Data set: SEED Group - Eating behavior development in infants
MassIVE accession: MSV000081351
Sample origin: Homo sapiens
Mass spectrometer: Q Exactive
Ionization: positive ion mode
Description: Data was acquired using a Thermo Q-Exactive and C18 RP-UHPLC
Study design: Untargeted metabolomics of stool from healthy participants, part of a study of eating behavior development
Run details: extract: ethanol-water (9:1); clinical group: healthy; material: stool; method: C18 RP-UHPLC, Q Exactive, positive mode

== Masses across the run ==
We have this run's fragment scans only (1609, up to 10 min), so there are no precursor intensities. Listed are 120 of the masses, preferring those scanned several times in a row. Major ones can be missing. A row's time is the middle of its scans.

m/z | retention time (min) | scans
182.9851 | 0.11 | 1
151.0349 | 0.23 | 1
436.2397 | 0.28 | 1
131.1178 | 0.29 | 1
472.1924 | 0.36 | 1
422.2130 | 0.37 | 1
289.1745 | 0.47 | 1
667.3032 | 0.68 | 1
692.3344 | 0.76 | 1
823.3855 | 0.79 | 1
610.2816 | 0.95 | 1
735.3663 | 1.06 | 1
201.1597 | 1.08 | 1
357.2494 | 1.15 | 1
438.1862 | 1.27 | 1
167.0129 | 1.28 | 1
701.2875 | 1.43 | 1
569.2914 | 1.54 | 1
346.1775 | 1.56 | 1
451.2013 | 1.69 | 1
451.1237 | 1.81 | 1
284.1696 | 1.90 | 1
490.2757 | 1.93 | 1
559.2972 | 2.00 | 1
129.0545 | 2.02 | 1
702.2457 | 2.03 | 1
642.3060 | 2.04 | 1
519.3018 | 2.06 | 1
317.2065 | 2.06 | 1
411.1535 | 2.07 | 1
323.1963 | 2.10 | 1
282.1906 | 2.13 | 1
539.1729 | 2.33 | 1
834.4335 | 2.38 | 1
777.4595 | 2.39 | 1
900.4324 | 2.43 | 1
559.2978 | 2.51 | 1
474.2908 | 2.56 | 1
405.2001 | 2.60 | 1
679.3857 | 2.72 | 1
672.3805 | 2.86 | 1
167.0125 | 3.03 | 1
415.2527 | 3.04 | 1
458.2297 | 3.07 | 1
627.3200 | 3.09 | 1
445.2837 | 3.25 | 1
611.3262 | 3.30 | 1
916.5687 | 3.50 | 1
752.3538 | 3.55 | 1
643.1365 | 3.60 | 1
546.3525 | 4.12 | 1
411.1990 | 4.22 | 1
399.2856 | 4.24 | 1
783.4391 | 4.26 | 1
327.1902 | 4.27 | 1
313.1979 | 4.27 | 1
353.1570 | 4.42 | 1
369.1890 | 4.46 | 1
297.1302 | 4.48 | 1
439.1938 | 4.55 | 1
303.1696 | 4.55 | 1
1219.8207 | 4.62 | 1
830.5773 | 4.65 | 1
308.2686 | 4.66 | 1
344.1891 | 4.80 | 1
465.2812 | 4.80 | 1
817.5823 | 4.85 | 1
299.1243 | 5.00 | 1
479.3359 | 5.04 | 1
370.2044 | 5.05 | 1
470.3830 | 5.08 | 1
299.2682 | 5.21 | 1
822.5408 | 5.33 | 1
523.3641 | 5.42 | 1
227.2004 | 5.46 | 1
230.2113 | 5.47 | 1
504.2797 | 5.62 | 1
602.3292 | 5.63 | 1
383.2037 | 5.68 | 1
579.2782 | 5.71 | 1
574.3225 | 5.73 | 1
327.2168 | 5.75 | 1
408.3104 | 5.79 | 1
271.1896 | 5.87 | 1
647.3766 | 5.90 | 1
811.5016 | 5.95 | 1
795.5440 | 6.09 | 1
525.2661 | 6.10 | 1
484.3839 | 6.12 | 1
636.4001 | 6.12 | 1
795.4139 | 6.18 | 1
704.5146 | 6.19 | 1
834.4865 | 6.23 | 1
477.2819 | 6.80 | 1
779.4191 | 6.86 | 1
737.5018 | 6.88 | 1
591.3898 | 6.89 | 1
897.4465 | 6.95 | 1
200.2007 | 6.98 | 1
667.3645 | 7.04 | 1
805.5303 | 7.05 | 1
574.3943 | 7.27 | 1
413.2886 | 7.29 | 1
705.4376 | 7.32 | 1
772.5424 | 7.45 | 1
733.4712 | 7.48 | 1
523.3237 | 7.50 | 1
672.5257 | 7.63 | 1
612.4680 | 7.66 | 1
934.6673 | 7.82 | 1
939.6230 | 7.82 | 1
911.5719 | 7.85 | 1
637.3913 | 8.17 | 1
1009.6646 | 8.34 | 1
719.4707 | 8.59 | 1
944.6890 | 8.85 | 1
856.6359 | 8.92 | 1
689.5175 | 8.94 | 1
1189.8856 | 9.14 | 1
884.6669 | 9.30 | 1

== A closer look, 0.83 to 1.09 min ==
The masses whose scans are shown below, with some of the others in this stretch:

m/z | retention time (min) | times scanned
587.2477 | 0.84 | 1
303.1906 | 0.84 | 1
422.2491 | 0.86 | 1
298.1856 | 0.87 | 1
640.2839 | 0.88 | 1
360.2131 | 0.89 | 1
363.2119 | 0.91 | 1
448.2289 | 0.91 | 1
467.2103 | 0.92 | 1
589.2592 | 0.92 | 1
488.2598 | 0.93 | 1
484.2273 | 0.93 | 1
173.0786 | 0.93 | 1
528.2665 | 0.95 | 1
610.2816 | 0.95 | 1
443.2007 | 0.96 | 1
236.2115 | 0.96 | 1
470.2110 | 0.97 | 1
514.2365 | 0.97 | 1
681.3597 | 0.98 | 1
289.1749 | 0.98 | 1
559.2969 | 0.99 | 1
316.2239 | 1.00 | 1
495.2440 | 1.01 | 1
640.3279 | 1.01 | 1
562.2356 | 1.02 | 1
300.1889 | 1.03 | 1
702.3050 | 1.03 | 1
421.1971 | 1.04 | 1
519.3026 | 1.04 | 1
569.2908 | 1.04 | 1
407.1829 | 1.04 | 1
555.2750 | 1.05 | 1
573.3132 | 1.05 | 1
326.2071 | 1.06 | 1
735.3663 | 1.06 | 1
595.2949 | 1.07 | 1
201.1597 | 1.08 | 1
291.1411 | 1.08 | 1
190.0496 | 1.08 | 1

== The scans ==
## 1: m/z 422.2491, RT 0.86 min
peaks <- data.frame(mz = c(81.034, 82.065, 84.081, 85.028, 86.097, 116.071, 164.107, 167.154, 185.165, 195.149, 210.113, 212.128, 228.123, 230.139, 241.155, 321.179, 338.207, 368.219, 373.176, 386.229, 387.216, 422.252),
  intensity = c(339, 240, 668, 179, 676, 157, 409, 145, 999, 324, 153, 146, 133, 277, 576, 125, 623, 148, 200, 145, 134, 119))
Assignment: C18H36N3O8+; most likely C18H35N3O8 as [M+H]+. No structure assigned. Confidence 0.88. Class: Carboxylic acids and derivatives.
Annotated peaks:
  422.252 = C18H36N3O8+ (precursor)
  386.229 = C18H32N3O6+
  368.219 = C18H30N3O5+
  338.207 = C17H28N3O4+
  241.155 = C12H21N2O3+
  230.139 = C11H20NO4+
  228.123 = C11H18NO4+
  212.128 = C11H18NO3+
  210.113 = C11H16NO3+
  195.149 = C11H19N2O+
  185.165 = C10H21N2O+
  167.154 = C10H19N2+
  164.107 = C10H14NO+
  116.071 = C5H10NO2+
  86.097 = C5H12N+
  85.028 = C4H5O2+
  84.081 = C5H10N+
  82.065 = C5H8N+
  81.034 = C5H5O+

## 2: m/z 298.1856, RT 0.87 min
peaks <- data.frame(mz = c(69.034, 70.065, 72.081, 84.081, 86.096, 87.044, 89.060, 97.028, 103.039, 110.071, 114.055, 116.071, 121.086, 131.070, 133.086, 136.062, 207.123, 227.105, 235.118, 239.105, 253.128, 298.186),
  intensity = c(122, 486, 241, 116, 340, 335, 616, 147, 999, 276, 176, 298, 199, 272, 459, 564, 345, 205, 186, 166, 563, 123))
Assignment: Ion formula C12H28NO7+; adduct and structure open. Confidence 0.95.
Annotated peaks:
  298.186 = C12H28NO7+ (precursor)
  253.128 = C10H21O7+
  235.118 = C10H19O6+
  207.123 = C9H19O5+
  131.070 = C6H11O3+
  121.086 = C5H13O3+
  103.039 = C4H7O3+
  97.028 = C5H5O2+
  89.060 = C4H9O2+
  87.044 = C4H7O2+
  69.034 = C4H5O+

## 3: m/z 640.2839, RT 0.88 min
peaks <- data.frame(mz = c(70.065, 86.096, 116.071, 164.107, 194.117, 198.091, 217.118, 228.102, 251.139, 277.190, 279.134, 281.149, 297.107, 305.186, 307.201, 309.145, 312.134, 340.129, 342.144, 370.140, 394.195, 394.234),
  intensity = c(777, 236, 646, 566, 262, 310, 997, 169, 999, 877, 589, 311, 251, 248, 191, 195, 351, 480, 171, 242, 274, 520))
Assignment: Small ions: 164.107 C10H14NO+, 116.071 C5H10NO2+, 86.096 C5H12N+, 70.065 C4H8N+.

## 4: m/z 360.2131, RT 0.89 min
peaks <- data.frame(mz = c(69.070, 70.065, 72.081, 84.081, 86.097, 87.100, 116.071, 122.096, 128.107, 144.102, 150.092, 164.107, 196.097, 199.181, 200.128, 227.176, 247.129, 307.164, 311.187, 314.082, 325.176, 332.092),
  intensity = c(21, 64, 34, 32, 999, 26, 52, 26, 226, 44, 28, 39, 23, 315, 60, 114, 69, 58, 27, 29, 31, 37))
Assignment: C16H30N3O6+; most likely C16H29N3O6 as [M+H]+. No structure assigned. Confidence 0.95.
Annotated peaks:
  307.164 = C16H23N2O4+
  247.129 = C10H19N2O5+
  227.176 = C12H23N2O2+
  200.128 = C10H18NO3+
  199.181 = C11H23N2O+
  144.102 = C7H14NO2+
  128.107 = C7H14NO+
  116.071 = C5H10NO2+
  86.097 = C5H12N+
  70.065 = C4H8N+
Candidates for C16H29N3O6 [M+H]+, with the chance of each:
  Ile-Ile-Asp, CCC(C)C(N)C(=O)NC(C(=O)NC(CC(=O)O)C(=O)O)C(C)CC: 0.11
  Ile-Leu-Asp, CCC(C)C(N)C(=O)NC(CC(C)C)C(=O)NC(CC(=O)O)C(=O)O: 0.09
  Leu-Ile-Asp, CCC(C)C(NC(=O)C(N)CC(C)C)C(=O)NC(CC(=O)O)C(=O)O: 0.08
  Leu-Leu-Asp, CC(C)CC(N)C(=O)NC(CC(C)C)C(=O)NC(CC(=O)O)C(=O)O: 0.06
  not listed: 0.66

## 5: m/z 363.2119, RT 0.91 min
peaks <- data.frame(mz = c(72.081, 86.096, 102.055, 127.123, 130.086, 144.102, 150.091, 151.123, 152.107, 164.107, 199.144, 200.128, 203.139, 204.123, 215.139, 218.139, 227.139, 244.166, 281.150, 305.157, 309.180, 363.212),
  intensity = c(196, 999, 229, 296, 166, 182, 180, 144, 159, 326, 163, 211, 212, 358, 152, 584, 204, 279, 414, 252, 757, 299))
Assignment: C16H31N2O7+; most likely C16H30N2O7 as [M+H]+. No structure assigned. This scan alone may not settle the call. Confidence 0.88.
Annotated peaks:
  363.212 = C16H31N2O7+ (precursor)
  309.180 = C16H25N2O4+
  281.150 = C14H21N2O4+
  227.139 = C11H19N2O3+
  218.139 = C10H20NO4+
  215.139 = C10H19N2O3+
  204.123 = C9H18NO4+
  203.139 = C9H19N2O3+
  200.128 = C10H18NO3+
  199.144 = C10H19N2O2+
  164.107 = C10H14NO+
  152.107 = C9H14NO+
  151.123 = C9H15N2+
  150.091 = C9H12NO+
  144.102 = C7H14NO2+
  130.086 = C6H12NO2+
  127.123 = C7H15N2+
  102.055 = C4H8NO2+
  86.096 = C5H12N+
  72.081 = C4H10N+

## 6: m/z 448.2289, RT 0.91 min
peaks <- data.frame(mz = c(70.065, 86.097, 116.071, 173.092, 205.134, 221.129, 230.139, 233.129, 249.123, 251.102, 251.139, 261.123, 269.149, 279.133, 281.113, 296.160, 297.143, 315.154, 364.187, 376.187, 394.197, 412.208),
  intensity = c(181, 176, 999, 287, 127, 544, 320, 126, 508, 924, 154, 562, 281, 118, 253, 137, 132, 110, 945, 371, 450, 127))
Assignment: C19H34N3O9+; most likely C19H33N3O9 as [M+H]+. No structure assigned. Confidence 0.83.
Annotated peaks:
  412.208 = C19H30N3O7+
  394.197 = C19H28N3O6+
  376.187 = C19H26N3O5+
  364.187 = C18H26N3O5+
  315.154 = C14H23N2O6+
  297.143 = C14H21N2O5+
  296.160 = C14H22N3O4+
  269.149 = C13H21N2O4+
  251.139 = C13H19N2O3+
  233.129 = C13H17N2O2+
  230.139 = C11H20NO4+
  221.129 = C12H17N2O2+
  205.134 = C12H17N2O+
  173.092 = C7H13N2O3+
  116.071 = C5H10NO2+
  86.097 = C5H12N+
  70.065 = C4H8N+
Candidates for C19H33N3O9 [M+H]+, with the chance of each:
  CC(C)CC(NCC(=O)C(O)C(O)C(O)CO)C(=O)NCC(=O)N1CCCC1C(=O)O (in silico): 0.18
  not listed: 0.82

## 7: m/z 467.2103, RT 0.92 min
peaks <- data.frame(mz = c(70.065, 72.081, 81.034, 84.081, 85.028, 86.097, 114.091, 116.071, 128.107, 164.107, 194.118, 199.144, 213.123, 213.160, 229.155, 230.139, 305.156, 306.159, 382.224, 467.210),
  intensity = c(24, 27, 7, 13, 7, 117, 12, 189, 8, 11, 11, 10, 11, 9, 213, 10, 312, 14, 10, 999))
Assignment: Precursor loses C6H10O5 to 305.156. Small ions: 116.071 C5H10NO2+, 86.097 C5H12N+, 72.081 C4H10N+, 70.065 C4H8N+. Formula candidates: C25H31N4O3S+, score 0.44.

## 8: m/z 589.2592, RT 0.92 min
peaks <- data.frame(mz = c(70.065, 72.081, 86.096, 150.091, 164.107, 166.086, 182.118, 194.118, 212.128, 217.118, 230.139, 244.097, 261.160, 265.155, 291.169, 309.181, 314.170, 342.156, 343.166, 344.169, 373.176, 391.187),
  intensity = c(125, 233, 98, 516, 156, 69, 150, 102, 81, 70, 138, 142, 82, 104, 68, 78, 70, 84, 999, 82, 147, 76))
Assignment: Ion formula probably C26H41N2O13+. Confidence 0.59.
Annotated peaks:
  391.187 = C20H27N2O6+
  309.181 = C16H25N2O4+
  291.169 = C16H23N2O3+
  265.155 = C14H21N2O3+
  261.160 = C15H21N2O2+
  244.097 = C14H14NO3+
  230.139 = C11H20NO4+
  217.118 = C9H17N2O4+
  212.128 = C11H18NO3+
  194.118 = C11H16NO2+
  182.118 = C10H16NO2+
  166.086 = C9H12NO2+
  164.107 = C10H14NO+
  150.091 = C9H12NO+
  86.096 = C5H12N+
  72.081 = C4H10N+
  70.065 = C4H8N+

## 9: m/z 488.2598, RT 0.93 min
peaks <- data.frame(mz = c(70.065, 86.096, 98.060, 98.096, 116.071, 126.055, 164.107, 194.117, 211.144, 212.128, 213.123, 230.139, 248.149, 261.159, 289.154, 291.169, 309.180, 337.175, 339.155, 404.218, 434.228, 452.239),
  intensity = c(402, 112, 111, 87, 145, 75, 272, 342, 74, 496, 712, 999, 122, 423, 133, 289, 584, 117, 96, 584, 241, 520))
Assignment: C22H38N3O9+; most likely C22H37N3O9 as [M+H]+. No structure assigned. Confidence 0.84.
Annotated peaks:
  452.239 = C22H34N3O7+
  434.228 = C22H32N3O6+
  404.218 = C21H30N3O5+
  339.155 = C16H23N2O6+
  337.175 = C17H25N2O5+
  309.180 = C16H25N2O4+
  291.169 = C16H23N2O3+
  261.159 = C15H21N2O2+
  248.149 = C11H22NO5+
  230.139 = C11H20NO4+
  213.123 = C10H17N2O3+
  212.128 = C11H18NO3+
  211.144 = C11H19N2O2+
  194.117 = C11H16NO2+
  164.107 = C10H14NO+
  126.055 = C6H8NO2+
  116.071 = C5H10NO2+
  98.096 = C6H12N+
  98.060 = C5H8NO+
  86.096 = C5H12N+
  70.065 = C4H8N+
Candidates for C22H37N3O9 [M+H]+, with the chance of each:
  CC(C)CC(NCC(=O)C(O)C(O)C(O)CO)C(=O)N1CCCC1C(=O)N1CCCC1C(=O)O (in silico): 0.09
  CCC(C)C(NCC(=O)C(O)C(O)C(O)CO)C(=O)N1CCCC1C(=O)N1CCCC1C(=O)O (in silico): 0.05
  not listed: 0.86

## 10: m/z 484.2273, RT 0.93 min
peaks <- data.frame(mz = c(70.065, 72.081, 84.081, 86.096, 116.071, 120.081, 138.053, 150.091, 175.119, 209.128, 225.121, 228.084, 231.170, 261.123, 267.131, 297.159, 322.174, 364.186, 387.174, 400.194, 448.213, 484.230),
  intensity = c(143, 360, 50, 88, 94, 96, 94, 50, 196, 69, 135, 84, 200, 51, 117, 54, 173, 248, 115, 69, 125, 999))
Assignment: Precursor loses C6H10O5 to 322.174. Small ions: 150.091 C9H12NO+, 120.081 C8H10N+, 116.071 C5H10NO2+, 86.096 C5H12N+, 84.081 C5H10N+, 72.081 C4H10N+, 70.065 C4H8N+.

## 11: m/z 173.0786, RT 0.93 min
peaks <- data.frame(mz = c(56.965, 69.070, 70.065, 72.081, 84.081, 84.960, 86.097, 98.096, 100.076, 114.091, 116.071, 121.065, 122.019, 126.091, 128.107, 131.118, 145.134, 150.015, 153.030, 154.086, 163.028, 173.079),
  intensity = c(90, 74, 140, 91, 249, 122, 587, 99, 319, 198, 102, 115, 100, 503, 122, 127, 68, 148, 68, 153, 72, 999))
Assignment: Small ions: 116.071 C5H10NO2+, 100.076 C5H10NO+, 70.065 C4H8N+.

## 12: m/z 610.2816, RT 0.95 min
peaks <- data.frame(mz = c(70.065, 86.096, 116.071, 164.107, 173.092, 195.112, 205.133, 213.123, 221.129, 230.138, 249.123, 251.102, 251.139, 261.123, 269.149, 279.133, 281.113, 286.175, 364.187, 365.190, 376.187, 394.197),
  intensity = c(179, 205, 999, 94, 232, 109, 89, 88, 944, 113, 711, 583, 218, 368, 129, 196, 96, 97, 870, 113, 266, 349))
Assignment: Small ions: 173.092 C7H13N2O3+, 116.071 C5H10NO2+, 86.096 C5H12N+, 70.065 C4H8N+.

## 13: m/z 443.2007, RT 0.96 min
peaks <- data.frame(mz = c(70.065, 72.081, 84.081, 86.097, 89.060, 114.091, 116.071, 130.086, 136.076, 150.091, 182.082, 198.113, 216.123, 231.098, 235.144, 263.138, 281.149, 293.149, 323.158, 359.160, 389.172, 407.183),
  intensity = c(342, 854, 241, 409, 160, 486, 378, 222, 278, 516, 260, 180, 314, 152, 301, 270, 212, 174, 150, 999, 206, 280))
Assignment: Ion formula probably C20H31N2O9+. This ion alone may not settle the call. Confidence 0.52.
Annotated peaks:
  407.183 = C20H27N2O7+
  389.172 = C20H25N2O6+
  359.160 = C19H23N2O5+
  293.149 = C15H21N2O4+
  281.149 = C14H21N2O4+
  263.138 = C14H19N2O3+
  235.144 = C13H19N2O2+
  231.098 = C9H15N2O5+
  216.123 = C10H18NO4+
  198.113 = C10H16NO3+
  182.082 = C9H12NO3+
  150.091 = C9H12NO+
  136.076 = C8H10NO+
  130.086 = C6H12NO2+
  116.071 = C5H10NO2+
  114.091 = C6H12NO+
  89.060 = C4H9O2+
  86.097 = C5H12N+
  84.081 = C5H10N+
  72.081 = C4H10N+
  70.065 = C4H8N+

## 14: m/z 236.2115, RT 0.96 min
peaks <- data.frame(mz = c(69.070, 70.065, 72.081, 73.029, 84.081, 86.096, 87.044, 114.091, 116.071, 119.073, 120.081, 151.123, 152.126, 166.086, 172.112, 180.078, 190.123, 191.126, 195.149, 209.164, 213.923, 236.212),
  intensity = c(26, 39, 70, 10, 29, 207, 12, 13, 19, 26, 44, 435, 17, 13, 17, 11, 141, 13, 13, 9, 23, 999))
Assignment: Ion formula probably C14H26N3+. This spectrum alone may not be enough to confirm it. Confidence 0.81.
Annotated peaks:
  236.212 = C14H26N3+ (precursor)
  151.123 = C9H15N2+
  120.081 = C8H10N+
  86.096 = C5H12N+
  84.081 = C5H10N+
  72.081 = C4H10N+
  70.065 = C4H8N+
  69.070 = C5H9+

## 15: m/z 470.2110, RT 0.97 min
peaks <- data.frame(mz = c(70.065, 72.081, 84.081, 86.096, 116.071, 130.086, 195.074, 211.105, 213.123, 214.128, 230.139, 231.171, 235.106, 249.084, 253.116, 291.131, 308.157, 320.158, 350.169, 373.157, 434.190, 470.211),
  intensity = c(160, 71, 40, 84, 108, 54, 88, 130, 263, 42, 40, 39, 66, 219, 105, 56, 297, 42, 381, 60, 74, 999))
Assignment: Comes out with scan 6, and together they fit one molecule, C19H33N3O9, as [M+H]+ there and [M+Na]+ here. That would make the ion C19H33N3NaO9+.
Annotated peaks:
  470.211 = C19H33N3NaO9+ (precursor)
  373.157 = C14H26N2NaO8+
  350.169 = C15H25N3NaO5+
  320.158 = C14H23N3NaO4+
  308.157 = C13H23N3NaO4+
  291.131 = C13H20N2NaO4+
  253.116 = C10H18N2NaO4+
  249.084 = C10H14N2NaO4+
  235.106 = C10H16N2NaO3+
  231.171 = C11H23N2O3+
  230.139 = C11H20NO4+
  213.123 = C10H17N2O3+
  211.105 = C8H16N2NaO3+
  195.074 = C7H12N2NaO3+
  130.086 = C6H12NO2+
  116.071 = C5H10NO2+
  86.096 = C5H12N+
  84.081 = C5H10N+
  72.081 = C4H10N+
  70.065 = C4H8N+

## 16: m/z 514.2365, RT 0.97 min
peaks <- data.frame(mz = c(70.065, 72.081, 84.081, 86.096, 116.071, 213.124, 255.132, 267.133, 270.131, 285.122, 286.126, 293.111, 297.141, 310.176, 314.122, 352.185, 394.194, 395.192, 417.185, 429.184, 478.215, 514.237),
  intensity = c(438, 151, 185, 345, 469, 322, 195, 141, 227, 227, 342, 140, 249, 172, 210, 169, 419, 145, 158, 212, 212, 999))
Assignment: Ion formula probably C21H37N3NaO10+. This ion alone may not settle the call. Confidence 0.63.
Annotated peaks:
  514.237 = C21H37N3NaO10+ (precursor)
  429.184 = C17H30N2NaO9+
  417.185 = C16H30N2NaO9+
  395.192 = C17H31O10+
  394.194 = C17H29N3NaO6+
  352.185 = C15H27N3NaO5+
  314.122 = C12H21NNaO7+
  297.141 = C12H22N2NaO5+
  293.111 = C12H18N2NaO5+
  286.126 = C11H21NNaO6+
  270.131 = C11H21NNaO5+
  267.133 = C13H19N2O4+
  255.132 = C10H20N2NaO4+
  213.124 = C10H17N2O3+
  116.071 = C5H10NO2+
  86.096 = C5H12N+
  84.081 = C5H10N+
  72.081 = C4H10N+
  70.065 = C4H8N+

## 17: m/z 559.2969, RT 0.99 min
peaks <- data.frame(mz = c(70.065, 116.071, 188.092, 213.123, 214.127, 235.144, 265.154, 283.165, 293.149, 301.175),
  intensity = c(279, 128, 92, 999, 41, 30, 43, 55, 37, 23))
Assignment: Small ions: 116.071 C5H10NO2+, 70.065 C4H8N+. Formula candidates: C25H43N4O10+, score 0.18.

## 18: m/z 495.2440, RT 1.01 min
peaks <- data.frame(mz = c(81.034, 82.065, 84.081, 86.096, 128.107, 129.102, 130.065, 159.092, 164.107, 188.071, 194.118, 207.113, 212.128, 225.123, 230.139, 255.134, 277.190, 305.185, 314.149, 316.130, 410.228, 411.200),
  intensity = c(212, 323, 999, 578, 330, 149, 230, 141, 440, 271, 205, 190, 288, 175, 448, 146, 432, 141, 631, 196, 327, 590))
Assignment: C23H35N4O8+; most likely C23H34N4O8 as [M+H]+. No structure assigned. This scan alone may not settle the call. Confidence 0.70.
Annotated peaks:
  410.228 = C20H32N3O6+
  316.130 = C16H18N3O4+
  314.149 = C17H20N3O3+
  305.185 = C17H25N2O3+
  277.190 = C16H25N2O2+
  255.134 = C12H19N2O4+
  230.139 = C11H20NO4+
  225.123 = C11H17N2O3+
  212.128 = C11H18NO3+
  207.113 = C11H15N2O2+
  194.118 = C11H16NO2+
  188.071 = C11H10NO2+
  164.107 = C10H14NO+
  159.092 = C10H11N2+
  130.065 = C9H8N+
  129.102 = C6H13N2O+
  128.107 = C7H14NO+
  86.096 = C5H12N+
  84.081 = C5H10N+
  82.065 = C5H8N+
  81.034 = C5H5O+

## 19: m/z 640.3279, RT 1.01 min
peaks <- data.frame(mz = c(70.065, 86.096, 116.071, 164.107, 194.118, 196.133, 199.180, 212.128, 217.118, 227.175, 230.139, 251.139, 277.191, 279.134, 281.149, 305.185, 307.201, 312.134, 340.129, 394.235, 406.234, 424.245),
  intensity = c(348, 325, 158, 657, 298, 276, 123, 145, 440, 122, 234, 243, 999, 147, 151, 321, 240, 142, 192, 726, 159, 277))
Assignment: Small ions: 164.107 C10H14NO+, 116.071 C5H10NO2+, 86.096 C5H12N+, 70.065 C4H8N+.

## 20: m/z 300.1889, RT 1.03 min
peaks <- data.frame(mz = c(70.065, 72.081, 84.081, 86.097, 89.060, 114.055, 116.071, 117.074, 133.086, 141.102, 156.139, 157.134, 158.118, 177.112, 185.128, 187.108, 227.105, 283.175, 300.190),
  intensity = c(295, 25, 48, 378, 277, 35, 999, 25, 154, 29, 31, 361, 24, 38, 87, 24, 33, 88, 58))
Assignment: Small ions: 157.134 C8H17N2O+, 116.071 C5H10NO2+, 89.060 C4H9O2+, 86.097 C5H12N+, 70.065 C4H8N+.

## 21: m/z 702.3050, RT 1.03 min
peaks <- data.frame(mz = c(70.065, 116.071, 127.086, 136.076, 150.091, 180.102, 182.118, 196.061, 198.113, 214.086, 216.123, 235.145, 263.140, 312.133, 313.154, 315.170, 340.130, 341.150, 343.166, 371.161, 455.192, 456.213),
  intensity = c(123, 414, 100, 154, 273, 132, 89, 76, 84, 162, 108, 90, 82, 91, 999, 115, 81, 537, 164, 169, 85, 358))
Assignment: Small ions: 150.091 C9H12NO+, 136.076 C8H10NO+, 127.086 C6H11N2O+, 116.071 C5H10NO2+, 70.065 C4H8N+.

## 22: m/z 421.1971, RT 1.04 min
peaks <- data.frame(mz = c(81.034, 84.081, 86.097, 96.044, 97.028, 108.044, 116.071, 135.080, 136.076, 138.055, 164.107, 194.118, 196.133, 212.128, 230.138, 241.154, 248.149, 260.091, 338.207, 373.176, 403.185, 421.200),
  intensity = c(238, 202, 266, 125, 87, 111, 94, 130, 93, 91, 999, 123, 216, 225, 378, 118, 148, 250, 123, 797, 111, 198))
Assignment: Formula candidates: C21H29N2O7+, score 0.86. The first would be C21H28N2O7 as [M+H]+. If C21H29N2O7+: fragments: 403.185 C21H27N2O6+, 373.176 C20H25N2O5+, 260.091 C14H14NO4+, 248.149 C11H22NO5+, 241.154 C12H21N2O3+, 230.138 C11H20NO4+, 212.128 C11H18NO3+, 196.133 C11H18NO2+, 194.118 C11H16NO2+, 164.107 C10H14NO+, 138.055 C7H8NO2+, 136.076 C8H10NO+, 135.080 C9H11O+, 116.071 C5H10NO2+, 108.044 C6H6NO+, 97.028 C5H5O2+, 96.044 C5H6NO+, 86.097 C5H12N+, 84.081 C5H10N+, 81.034 C5H5O+.

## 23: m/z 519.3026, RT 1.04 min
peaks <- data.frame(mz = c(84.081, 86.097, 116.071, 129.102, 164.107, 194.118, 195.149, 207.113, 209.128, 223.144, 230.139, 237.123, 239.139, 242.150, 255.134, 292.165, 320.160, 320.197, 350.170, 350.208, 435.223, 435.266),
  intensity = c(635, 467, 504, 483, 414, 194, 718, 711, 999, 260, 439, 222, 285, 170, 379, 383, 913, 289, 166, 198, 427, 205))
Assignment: Ion formula probably C23H43N4O9+. This scan alone may not settle the call. Confidence 0.71.
Annotated peaks:
  435.223 = C21H31N4O6+
  350.208 = C20H30O5+•
  320.197 = C19H28O4+•
  255.134 = C12H19N2O4+
  242.150 = C11H20N3O3+
  239.139 = C12H19N2O3+
  237.123 = C12H17N2O3+
  230.139 = C11H20NO4+
  223.144 = C12H19N2O2+
  209.128 = C11H17N2O2+
  207.113 = C11H15N2O2+
  195.149 = C11H19N2O+
  194.118 = C11H16NO2+
  164.107 = C10H14NO+
  129.102 = C6H13N2O+
  116.071 = C5H10NO2+
  86.097 = C5H12N+
  84.081 = C5H10N+

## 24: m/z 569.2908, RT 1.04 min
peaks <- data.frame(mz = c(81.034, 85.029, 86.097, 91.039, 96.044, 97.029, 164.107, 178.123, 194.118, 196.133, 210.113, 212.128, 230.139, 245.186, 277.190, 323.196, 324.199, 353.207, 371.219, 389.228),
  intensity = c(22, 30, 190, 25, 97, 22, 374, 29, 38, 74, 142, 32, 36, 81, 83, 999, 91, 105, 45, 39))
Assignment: Small ions: 164.107 C10H14NO+, 96.044 C5H6NO+, 86.097 C5H12N+.

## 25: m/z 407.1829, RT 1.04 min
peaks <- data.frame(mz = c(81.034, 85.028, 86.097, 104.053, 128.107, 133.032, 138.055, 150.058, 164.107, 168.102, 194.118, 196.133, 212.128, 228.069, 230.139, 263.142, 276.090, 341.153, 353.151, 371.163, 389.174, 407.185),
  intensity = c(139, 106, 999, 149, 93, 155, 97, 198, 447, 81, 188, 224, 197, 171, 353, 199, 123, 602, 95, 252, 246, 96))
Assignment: Ion formula probably C20H27N2O7+. This scan alone may not settle the call. Confidence 0.67.
Annotated peaks:
  407.185 = C20H27N2O7+ (precursor)
  353.151 = C20H21N2O4+
  276.090 = C17H12N2O2+•
  263.142 = C19H19O+
  230.139 = C11H20NO4+
  212.128 = C11H18NO3+
  196.133 = C11H18NO2+
  194.118 = C11H16NO2+
  168.102 = C9H14NO2+
  164.107 = C10H14NO+
  138.055 = C7H8NO2+
  128.107 = C7H14NO+
  86.097 = C5H12N+
  85.028 = C4H5O2+
  81.034 = C5H5O+

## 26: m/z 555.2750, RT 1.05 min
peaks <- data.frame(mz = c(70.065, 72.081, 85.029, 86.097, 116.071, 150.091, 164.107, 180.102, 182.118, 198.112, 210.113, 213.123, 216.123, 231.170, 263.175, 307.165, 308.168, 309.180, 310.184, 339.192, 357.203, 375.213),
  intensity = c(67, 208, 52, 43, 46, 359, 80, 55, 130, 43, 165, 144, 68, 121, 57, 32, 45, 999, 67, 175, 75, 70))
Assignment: Precursor loses C12H20O10 to 231.170. Small ions: 164.107 C10H14NO+, 150.091 C9H12NO+, 85.029 C4H5O2+, 72.081 C4H10N+, 70.065 C4H8N+. Formula candidates: C27H43N2O8S+, score 0.09.

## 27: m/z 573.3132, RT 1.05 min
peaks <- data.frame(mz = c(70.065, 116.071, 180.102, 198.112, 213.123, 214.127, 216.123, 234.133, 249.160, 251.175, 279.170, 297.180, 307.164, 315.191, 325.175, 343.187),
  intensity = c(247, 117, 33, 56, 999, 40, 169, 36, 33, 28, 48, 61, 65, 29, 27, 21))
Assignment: Ion formula probably C26H45N4O10+. Confidence 0.88.
Annotated peaks:
  307.164 = C16H23N2O4+
  297.180 = C15H25N2O4+
  279.170 = C15H23N2O3+
  216.123 = C10H18NO4+
  213.123 = C10H17N2O3+
  198.112 = C10H16NO3+
  116.071 = C5H10NO2+
  70.065 = C4H8N+

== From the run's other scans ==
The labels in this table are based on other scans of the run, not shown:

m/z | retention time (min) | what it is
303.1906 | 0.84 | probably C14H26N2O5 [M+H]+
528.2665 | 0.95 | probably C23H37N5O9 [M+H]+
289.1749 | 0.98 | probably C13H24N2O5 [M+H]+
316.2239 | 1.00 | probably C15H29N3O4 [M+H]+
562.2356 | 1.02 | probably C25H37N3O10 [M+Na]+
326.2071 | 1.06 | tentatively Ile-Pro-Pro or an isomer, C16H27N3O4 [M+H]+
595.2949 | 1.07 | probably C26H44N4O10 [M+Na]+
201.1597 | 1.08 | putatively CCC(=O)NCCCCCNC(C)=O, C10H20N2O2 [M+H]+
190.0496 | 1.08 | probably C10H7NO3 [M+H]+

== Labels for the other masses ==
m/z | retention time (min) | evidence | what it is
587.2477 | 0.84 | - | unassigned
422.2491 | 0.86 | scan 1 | probably C18H35N3O8 [M+H]+
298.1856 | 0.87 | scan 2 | C12H28NO7+
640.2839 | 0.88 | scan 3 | unassigned
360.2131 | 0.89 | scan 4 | probably C16H29N3O6 [M+H]+
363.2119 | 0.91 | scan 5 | probably C16H30N2O7 [M+H]+
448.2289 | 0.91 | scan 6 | probably C19H33N3O9 [M+H]+
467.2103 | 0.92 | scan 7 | unassigned
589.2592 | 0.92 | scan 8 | tentatively C26H41N2O13+
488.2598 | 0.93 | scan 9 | probably C22H37N3O9 [M+H]+
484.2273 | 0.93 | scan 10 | unassigned
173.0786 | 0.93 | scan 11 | unassigned
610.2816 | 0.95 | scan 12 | unassigned
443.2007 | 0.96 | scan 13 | tentatively C20H31N2O9+
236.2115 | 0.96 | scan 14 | tentatively C14H26N3+
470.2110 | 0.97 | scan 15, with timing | probably [M+Na]+ of the molecule that gives 448.2289 (C19H33N3O9)
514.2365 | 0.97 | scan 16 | tentatively C21H37N3NaO10+
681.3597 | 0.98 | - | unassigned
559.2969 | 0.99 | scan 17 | unassigned
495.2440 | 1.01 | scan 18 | probably C23H34N4O8 [M+H]+
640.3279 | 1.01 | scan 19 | unassigned
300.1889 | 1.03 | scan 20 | unassigned
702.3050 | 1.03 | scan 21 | unassigned
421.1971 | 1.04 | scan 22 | unassigned
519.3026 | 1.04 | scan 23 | tentatively C23H43N4O9+
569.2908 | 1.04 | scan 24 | unassigned
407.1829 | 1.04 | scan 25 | tentatively C20H27N2O7+
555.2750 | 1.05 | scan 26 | unassigned
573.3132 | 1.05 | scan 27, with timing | probably [M+H]+ of the molecule that gives 595.2949 (C26H44N4O10)
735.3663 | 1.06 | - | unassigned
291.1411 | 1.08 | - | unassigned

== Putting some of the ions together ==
- At 0.91 min, 2 masses probably come from one molecule, C19H33N3O9: 448.2289 [M+H]+ and 470.2110 [M+Na]+.
- At 1.07 min, 2 masses probably come from one molecule, C26H44N4O10: 595.2949 [M+Na]+ and 573.3132 [M+H]+.